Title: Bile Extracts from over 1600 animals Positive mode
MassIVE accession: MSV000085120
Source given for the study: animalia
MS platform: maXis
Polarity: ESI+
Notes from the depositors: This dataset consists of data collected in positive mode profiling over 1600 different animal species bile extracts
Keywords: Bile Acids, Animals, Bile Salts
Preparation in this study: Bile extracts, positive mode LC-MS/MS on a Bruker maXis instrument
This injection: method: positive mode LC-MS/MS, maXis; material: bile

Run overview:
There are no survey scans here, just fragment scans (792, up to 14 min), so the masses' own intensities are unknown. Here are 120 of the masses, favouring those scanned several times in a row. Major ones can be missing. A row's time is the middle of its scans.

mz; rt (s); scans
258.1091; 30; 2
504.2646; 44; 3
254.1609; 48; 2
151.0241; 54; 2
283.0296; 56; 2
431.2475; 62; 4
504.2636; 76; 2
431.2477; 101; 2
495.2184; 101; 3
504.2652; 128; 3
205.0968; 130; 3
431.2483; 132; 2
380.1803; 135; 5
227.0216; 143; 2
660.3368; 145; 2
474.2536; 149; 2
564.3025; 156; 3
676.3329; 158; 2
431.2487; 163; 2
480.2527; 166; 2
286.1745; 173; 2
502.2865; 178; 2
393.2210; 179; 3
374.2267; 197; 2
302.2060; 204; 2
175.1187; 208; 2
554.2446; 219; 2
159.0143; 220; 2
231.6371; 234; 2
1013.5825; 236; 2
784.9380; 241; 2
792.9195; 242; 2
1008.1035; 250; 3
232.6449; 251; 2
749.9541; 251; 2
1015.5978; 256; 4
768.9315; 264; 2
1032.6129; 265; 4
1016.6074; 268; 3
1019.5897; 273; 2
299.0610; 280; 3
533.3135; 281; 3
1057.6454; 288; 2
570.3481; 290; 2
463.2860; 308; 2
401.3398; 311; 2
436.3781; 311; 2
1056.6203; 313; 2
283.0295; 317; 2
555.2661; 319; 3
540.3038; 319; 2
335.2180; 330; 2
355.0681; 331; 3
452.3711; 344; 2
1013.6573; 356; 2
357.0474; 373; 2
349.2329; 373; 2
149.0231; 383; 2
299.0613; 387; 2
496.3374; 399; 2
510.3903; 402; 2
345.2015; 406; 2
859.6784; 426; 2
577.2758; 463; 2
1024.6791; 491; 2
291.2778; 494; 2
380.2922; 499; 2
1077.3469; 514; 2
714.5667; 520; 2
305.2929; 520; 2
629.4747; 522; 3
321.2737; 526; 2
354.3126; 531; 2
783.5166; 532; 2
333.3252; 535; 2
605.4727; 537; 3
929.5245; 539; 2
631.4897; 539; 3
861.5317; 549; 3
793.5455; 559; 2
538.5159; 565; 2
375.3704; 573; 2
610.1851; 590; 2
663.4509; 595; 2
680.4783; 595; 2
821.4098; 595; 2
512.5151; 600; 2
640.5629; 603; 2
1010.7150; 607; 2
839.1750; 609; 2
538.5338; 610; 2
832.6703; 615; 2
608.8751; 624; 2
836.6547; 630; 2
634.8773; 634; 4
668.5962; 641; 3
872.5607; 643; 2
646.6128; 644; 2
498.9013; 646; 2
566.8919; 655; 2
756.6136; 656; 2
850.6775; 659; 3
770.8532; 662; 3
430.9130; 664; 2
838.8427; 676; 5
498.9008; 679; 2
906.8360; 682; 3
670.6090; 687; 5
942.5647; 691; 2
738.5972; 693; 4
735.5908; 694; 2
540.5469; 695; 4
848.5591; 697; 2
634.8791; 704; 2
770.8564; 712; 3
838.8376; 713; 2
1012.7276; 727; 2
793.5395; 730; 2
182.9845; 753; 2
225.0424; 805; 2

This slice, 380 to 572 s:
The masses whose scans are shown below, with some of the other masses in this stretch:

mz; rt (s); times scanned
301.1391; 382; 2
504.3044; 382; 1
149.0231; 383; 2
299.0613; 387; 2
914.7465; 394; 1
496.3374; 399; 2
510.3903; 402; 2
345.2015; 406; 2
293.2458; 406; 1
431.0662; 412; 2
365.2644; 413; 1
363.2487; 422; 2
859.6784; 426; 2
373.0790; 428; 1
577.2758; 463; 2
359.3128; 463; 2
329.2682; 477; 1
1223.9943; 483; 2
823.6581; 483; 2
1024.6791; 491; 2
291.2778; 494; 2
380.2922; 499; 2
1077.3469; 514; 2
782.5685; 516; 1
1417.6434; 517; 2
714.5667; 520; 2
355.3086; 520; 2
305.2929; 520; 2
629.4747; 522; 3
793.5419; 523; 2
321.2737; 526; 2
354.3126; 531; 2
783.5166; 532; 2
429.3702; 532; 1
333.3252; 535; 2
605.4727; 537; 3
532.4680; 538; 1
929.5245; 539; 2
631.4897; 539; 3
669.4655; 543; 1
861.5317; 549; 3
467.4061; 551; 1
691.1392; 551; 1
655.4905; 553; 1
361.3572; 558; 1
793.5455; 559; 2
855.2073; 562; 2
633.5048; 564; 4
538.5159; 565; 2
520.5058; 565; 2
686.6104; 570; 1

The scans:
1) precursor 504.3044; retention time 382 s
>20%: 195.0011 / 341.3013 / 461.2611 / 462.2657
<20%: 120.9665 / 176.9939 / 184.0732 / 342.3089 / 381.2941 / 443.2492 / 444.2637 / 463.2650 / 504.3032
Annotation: [M+Na]+ of LPE 18:0, C23H48NO7P; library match, given at the level the spectrum supports. Compound class: lysophosphatidylethanolamine.
Assigned peaks: 504.3032 precursor; 461.2611 C21H43NaO7P+ (loss of C2H5N); 443.2492 C21H41NaO6P+ (loss of C2H7NO); 381.2941 C21H42NaO4+ (loss of C2H6NO3P); 341.3013 C21H41O3+ (loss of C2H7NNaO4P); 195.0011 C3H9NaO6P+; 120.9665 C2H2O4P+

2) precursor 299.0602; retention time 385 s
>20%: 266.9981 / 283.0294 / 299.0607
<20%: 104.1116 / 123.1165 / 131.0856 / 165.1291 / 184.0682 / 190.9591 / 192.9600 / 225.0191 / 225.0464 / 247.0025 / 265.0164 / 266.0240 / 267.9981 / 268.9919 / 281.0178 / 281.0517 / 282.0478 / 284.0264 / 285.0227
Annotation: Mass differences fit H2O to 281.0517. Fragments with one fitting formula: 131.0856 C10H11+.

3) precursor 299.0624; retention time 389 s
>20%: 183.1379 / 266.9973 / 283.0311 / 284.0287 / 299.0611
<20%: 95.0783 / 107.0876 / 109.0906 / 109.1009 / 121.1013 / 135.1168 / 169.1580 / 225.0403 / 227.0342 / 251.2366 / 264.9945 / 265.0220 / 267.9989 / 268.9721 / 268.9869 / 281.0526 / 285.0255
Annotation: Mass differences fit H2O to 281.0526.

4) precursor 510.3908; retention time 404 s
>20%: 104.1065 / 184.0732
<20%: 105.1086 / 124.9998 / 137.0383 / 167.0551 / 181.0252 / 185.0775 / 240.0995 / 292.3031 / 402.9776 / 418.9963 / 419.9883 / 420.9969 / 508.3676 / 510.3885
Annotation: Probably LPC O-18:0, C26H56NO6P, as [M+H]+.
Assigned peaks: 510.3885 precursor; 184.0732 C5H15NO4P+; 181.0252 C5H10O5P+; 124.9998 C2H6O4P+; 104.1065 C5H14NO+

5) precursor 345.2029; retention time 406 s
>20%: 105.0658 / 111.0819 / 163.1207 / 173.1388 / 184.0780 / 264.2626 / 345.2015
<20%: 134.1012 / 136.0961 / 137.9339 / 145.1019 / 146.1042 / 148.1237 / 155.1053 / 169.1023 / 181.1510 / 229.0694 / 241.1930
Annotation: The ion is C19H30NaO4+. Another ion of the same compound would help confirm this.

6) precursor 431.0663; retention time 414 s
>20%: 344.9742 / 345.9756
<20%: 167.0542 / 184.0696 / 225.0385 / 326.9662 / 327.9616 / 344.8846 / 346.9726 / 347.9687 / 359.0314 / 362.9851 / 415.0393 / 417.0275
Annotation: Likely inorganic or metal-containing ion.

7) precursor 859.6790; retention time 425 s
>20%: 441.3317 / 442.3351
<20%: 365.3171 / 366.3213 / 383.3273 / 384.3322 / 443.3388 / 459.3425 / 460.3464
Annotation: Best ion formula, uncertain: C54H92NaO6+. Likely class: Steroids and steroid derivatives.

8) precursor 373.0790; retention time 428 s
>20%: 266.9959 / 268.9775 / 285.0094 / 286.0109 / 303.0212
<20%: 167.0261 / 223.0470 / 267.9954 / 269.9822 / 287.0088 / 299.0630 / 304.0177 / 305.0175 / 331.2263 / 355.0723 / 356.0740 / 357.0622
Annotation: Likely siloxane background ion.

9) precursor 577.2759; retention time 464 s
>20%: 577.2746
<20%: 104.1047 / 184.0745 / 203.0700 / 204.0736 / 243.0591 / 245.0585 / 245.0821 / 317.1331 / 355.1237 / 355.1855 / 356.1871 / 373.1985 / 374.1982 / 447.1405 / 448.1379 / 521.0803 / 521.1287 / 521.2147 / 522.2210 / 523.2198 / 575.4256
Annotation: Likely formula C32H42O8 ([M+Na]+, ion C32H42NaO8+). This scan alone may not settle the call.
Assigned peaks: 577.2746 precursor; 521.2147 C28H34NaO8+ (loss of C4H8); 447.1405 C24H24NaO7+ (loss of C8H18O); 355.1855 C20H28NaO4+; 245.0821 C14H13O4+; 203.0700 C12H11O3+

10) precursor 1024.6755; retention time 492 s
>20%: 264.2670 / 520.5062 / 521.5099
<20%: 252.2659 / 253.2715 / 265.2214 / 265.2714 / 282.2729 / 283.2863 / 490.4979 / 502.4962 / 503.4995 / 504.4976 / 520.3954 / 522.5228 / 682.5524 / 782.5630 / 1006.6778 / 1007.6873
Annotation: Tentatively iGb3Cer d18:1/16:0, CCCCCCCCCCCCCC=CC(O)C(COC1OC(CO)C(OC2OC(CO)C(O)C(OC3OC(CO)C(O)C(O)C3O)C2O)C(O)C1O)NC(=O)CCCCCCCCCCCCCCC or a related isomer (C52H97NO18, [M+H]+). Some main peaks are unassigned, so the spectrum may be mixed.

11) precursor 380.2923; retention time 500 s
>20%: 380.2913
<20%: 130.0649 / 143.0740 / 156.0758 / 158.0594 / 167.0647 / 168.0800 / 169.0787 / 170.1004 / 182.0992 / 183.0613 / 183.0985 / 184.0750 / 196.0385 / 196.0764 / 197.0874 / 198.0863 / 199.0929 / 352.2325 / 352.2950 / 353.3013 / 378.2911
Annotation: Mass differences fit CO to 352.2950. Fragments with one fitting formula: 130.0649 C9H8N+. Formula candidates: C19H43NO4P+ 0.25.

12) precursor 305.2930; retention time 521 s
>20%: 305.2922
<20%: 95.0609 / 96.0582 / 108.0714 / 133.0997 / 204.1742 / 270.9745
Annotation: Likely formula C20H36N2 ([M+H]+, ion C20H37N2+). This scan alone may not settle the call.
Chance of each structure for C20H36N2 [M+H]+: 37% 2-hexadecylpyrazine, CCCCCCCCCCCCCCCCc1cnccn1; 9% 2-heptadec-1-enyl-1H-imidazole, CCCCCCCCCCCCCCCC=Cc1ncc[nH]1; 4% 2-hexadecylpyrimidine, CCCCCCCCCCCCCCCCc1ncccn1; 4% 4-hexadecylpyrimidine, CCCCCCCCCCCCCCCCc1ccncn1; 46% not listed
Assigned peaks: 305.2922 precursor; 204.1742 C14H22N+ (loss of C6H15N); 133.0997 C10H13+ (loss of C10H24N2); 95.0609 C5H7N2+

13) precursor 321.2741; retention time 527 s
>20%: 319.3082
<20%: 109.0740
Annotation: Best ion formula, uncertain: C19H38NaO2+. Another ion of the same compound would help confirm this. Some main peaks are unassigned, so the spectrum may be mixed.

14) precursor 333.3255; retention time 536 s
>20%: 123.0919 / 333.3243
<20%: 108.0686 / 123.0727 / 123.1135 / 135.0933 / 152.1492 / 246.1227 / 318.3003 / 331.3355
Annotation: The ion is C22H41N2+. This scan alone may not settle the call.
Assigned peaks: 333.3243 precursor; 123.0919 C7H11N2+

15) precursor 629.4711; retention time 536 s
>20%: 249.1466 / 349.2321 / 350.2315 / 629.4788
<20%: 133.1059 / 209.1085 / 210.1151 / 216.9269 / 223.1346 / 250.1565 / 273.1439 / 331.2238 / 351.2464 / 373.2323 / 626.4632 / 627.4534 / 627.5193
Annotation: Best ion formula, uncertain: C37H66NaO6+.
Assigned peaks: 629.4788 precursor; 373.2323 C21H34NaO4+; 351.2464 C19H36NaO4+; 349.2321 C19H34NaO4+; 273.1439 C15H22NaO3+

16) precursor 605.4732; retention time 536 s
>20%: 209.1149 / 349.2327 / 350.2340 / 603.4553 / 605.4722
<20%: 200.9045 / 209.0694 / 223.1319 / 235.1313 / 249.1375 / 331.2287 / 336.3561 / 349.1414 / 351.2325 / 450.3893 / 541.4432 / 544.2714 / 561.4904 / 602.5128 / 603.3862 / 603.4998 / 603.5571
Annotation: Best ion formula, uncertain: C37H65O6+. This scan alone may not settle the call.
Assigned peaks: 605.4722 precursor; 561.4904 C36H65O4+ (loss of CO2); 541.4432 C32H61O6+ (loss of C5H4); 349.2327 C21H33O4+; 331.2287 C21H31O3+; 235.1313 C14H19O3+; 223.1319 C13H19O3+; 209.1149 C12H17O3+

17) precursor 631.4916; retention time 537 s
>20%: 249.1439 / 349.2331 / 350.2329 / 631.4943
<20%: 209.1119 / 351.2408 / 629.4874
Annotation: Best ion formula, uncertain: C37H68NaO6+. This scan alone may not settle the call.
Assigned peaks: 631.4943 precursor; 249.1439 C13H22NaO3+

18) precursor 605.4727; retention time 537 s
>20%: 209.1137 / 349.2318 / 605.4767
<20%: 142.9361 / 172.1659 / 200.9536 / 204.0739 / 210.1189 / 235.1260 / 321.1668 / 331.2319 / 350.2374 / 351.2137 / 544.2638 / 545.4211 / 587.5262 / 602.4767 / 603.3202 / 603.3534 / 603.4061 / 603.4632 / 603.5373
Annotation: Best ion formula, uncertain: C37H65O6+. This scan alone may not settle the call. Some main peaks are unassigned, so the spectrum may be mixed.

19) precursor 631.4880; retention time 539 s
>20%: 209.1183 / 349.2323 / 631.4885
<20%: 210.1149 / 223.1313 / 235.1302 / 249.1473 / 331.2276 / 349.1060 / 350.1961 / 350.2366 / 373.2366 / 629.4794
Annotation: Likely formula C37H68O6 ([M+Na]+, ion C37H68NaO6+).
Assigned peaks: 631.4885 precursor; 373.2366 C21H34NaO4+; 349.2323 C19H34NaO4+; 331.2276 C21H31O3+; 209.1183 C12H17O3+

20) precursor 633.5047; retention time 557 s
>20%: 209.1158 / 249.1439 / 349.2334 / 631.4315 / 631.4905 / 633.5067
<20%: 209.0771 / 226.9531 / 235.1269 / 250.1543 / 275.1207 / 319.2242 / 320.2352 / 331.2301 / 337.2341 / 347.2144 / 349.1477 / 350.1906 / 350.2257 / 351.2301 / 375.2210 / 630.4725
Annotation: Best ion formula, uncertain: C39H69O6+. This scan alone may not settle the call.

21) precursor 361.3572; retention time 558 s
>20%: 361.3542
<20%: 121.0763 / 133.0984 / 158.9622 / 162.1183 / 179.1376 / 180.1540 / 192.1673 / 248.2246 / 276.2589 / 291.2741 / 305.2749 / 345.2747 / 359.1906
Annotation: Best ion formula, uncertain: C24H45N2+. This scan alone may not settle the call.

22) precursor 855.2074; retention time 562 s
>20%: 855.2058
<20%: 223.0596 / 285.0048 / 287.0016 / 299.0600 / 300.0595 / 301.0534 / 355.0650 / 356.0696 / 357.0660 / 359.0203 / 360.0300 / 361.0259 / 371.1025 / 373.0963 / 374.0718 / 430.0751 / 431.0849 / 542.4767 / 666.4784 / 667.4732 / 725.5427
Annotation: Best ion formula, uncertain: C42H40NaO18+. This scan alone may not settle the call.
Assigned peaks: 855.2058 precursor; 223.0596 C11H11O5+

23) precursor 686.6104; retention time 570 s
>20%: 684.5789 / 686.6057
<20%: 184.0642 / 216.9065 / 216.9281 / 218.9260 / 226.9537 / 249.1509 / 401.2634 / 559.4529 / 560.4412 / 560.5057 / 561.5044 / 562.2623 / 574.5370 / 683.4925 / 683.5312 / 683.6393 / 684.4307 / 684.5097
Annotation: Likely inorganic or metal-containing ion. This scan alone may not settle the call.

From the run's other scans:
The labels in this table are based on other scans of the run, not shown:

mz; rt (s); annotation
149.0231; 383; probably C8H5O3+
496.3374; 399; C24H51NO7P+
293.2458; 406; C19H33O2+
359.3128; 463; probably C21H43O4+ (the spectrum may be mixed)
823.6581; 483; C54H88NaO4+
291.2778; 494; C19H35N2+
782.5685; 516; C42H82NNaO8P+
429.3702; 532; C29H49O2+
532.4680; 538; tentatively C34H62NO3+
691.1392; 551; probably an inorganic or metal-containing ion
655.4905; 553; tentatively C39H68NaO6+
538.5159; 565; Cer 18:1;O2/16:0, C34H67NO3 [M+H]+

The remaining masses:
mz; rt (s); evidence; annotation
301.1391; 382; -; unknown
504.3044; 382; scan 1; putatively LPE 18:0, C23H48NO7P [M+Na]+
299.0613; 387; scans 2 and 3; unknown
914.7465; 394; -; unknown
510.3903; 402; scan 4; likely LPC O-18:0, C26H56NO6P [M+H]+
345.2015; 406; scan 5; probably C19H30NaO4+
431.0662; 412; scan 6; probably an inorganic or metal-containing ion
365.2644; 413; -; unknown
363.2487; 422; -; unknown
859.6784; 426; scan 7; tentatively C54H92NaO6+
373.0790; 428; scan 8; probably a siloxane background ion
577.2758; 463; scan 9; probably C32H42O8 [M+Na]+
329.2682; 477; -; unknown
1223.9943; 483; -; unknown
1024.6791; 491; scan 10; tentatively iGb3Cer d18:1/16:0 or an isomer, C52H97NO18 [M+H]+ (the spectrum may be mixed)
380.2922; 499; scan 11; unknown
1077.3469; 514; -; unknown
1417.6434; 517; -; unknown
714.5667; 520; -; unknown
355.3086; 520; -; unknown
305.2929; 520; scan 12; probably C20H36N2 [M+H]+
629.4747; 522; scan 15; tentatively C37H66NaO6+
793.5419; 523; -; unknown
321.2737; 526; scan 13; tentatively C19H38NaO2+ (the spectrum may be mixed)
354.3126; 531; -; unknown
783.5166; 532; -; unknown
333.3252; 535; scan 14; probably C22H41N2+
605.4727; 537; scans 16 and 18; tentatively C37H65O6+
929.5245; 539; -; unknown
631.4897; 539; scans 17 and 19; probably C37H68O6 [M+Na]+
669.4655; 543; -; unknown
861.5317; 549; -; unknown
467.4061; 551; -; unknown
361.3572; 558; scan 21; tentatively C24H45N2+
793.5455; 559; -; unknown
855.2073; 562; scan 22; tentatively C42H40NaO18+
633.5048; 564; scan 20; tentatively C39H69O6+
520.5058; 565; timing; probably [M+H-H2O]+ of the molecule that gives 538.5159 (Cer 18:1;O2/16:0)
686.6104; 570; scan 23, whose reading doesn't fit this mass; unknown

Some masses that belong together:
- At 565 s, 2 masses probably come from one molecule, Cer 18:1;O2/16:0 (C34H67NO3): 538.5159 [M+H]+ and 520.5058 [M+H-H2O]+.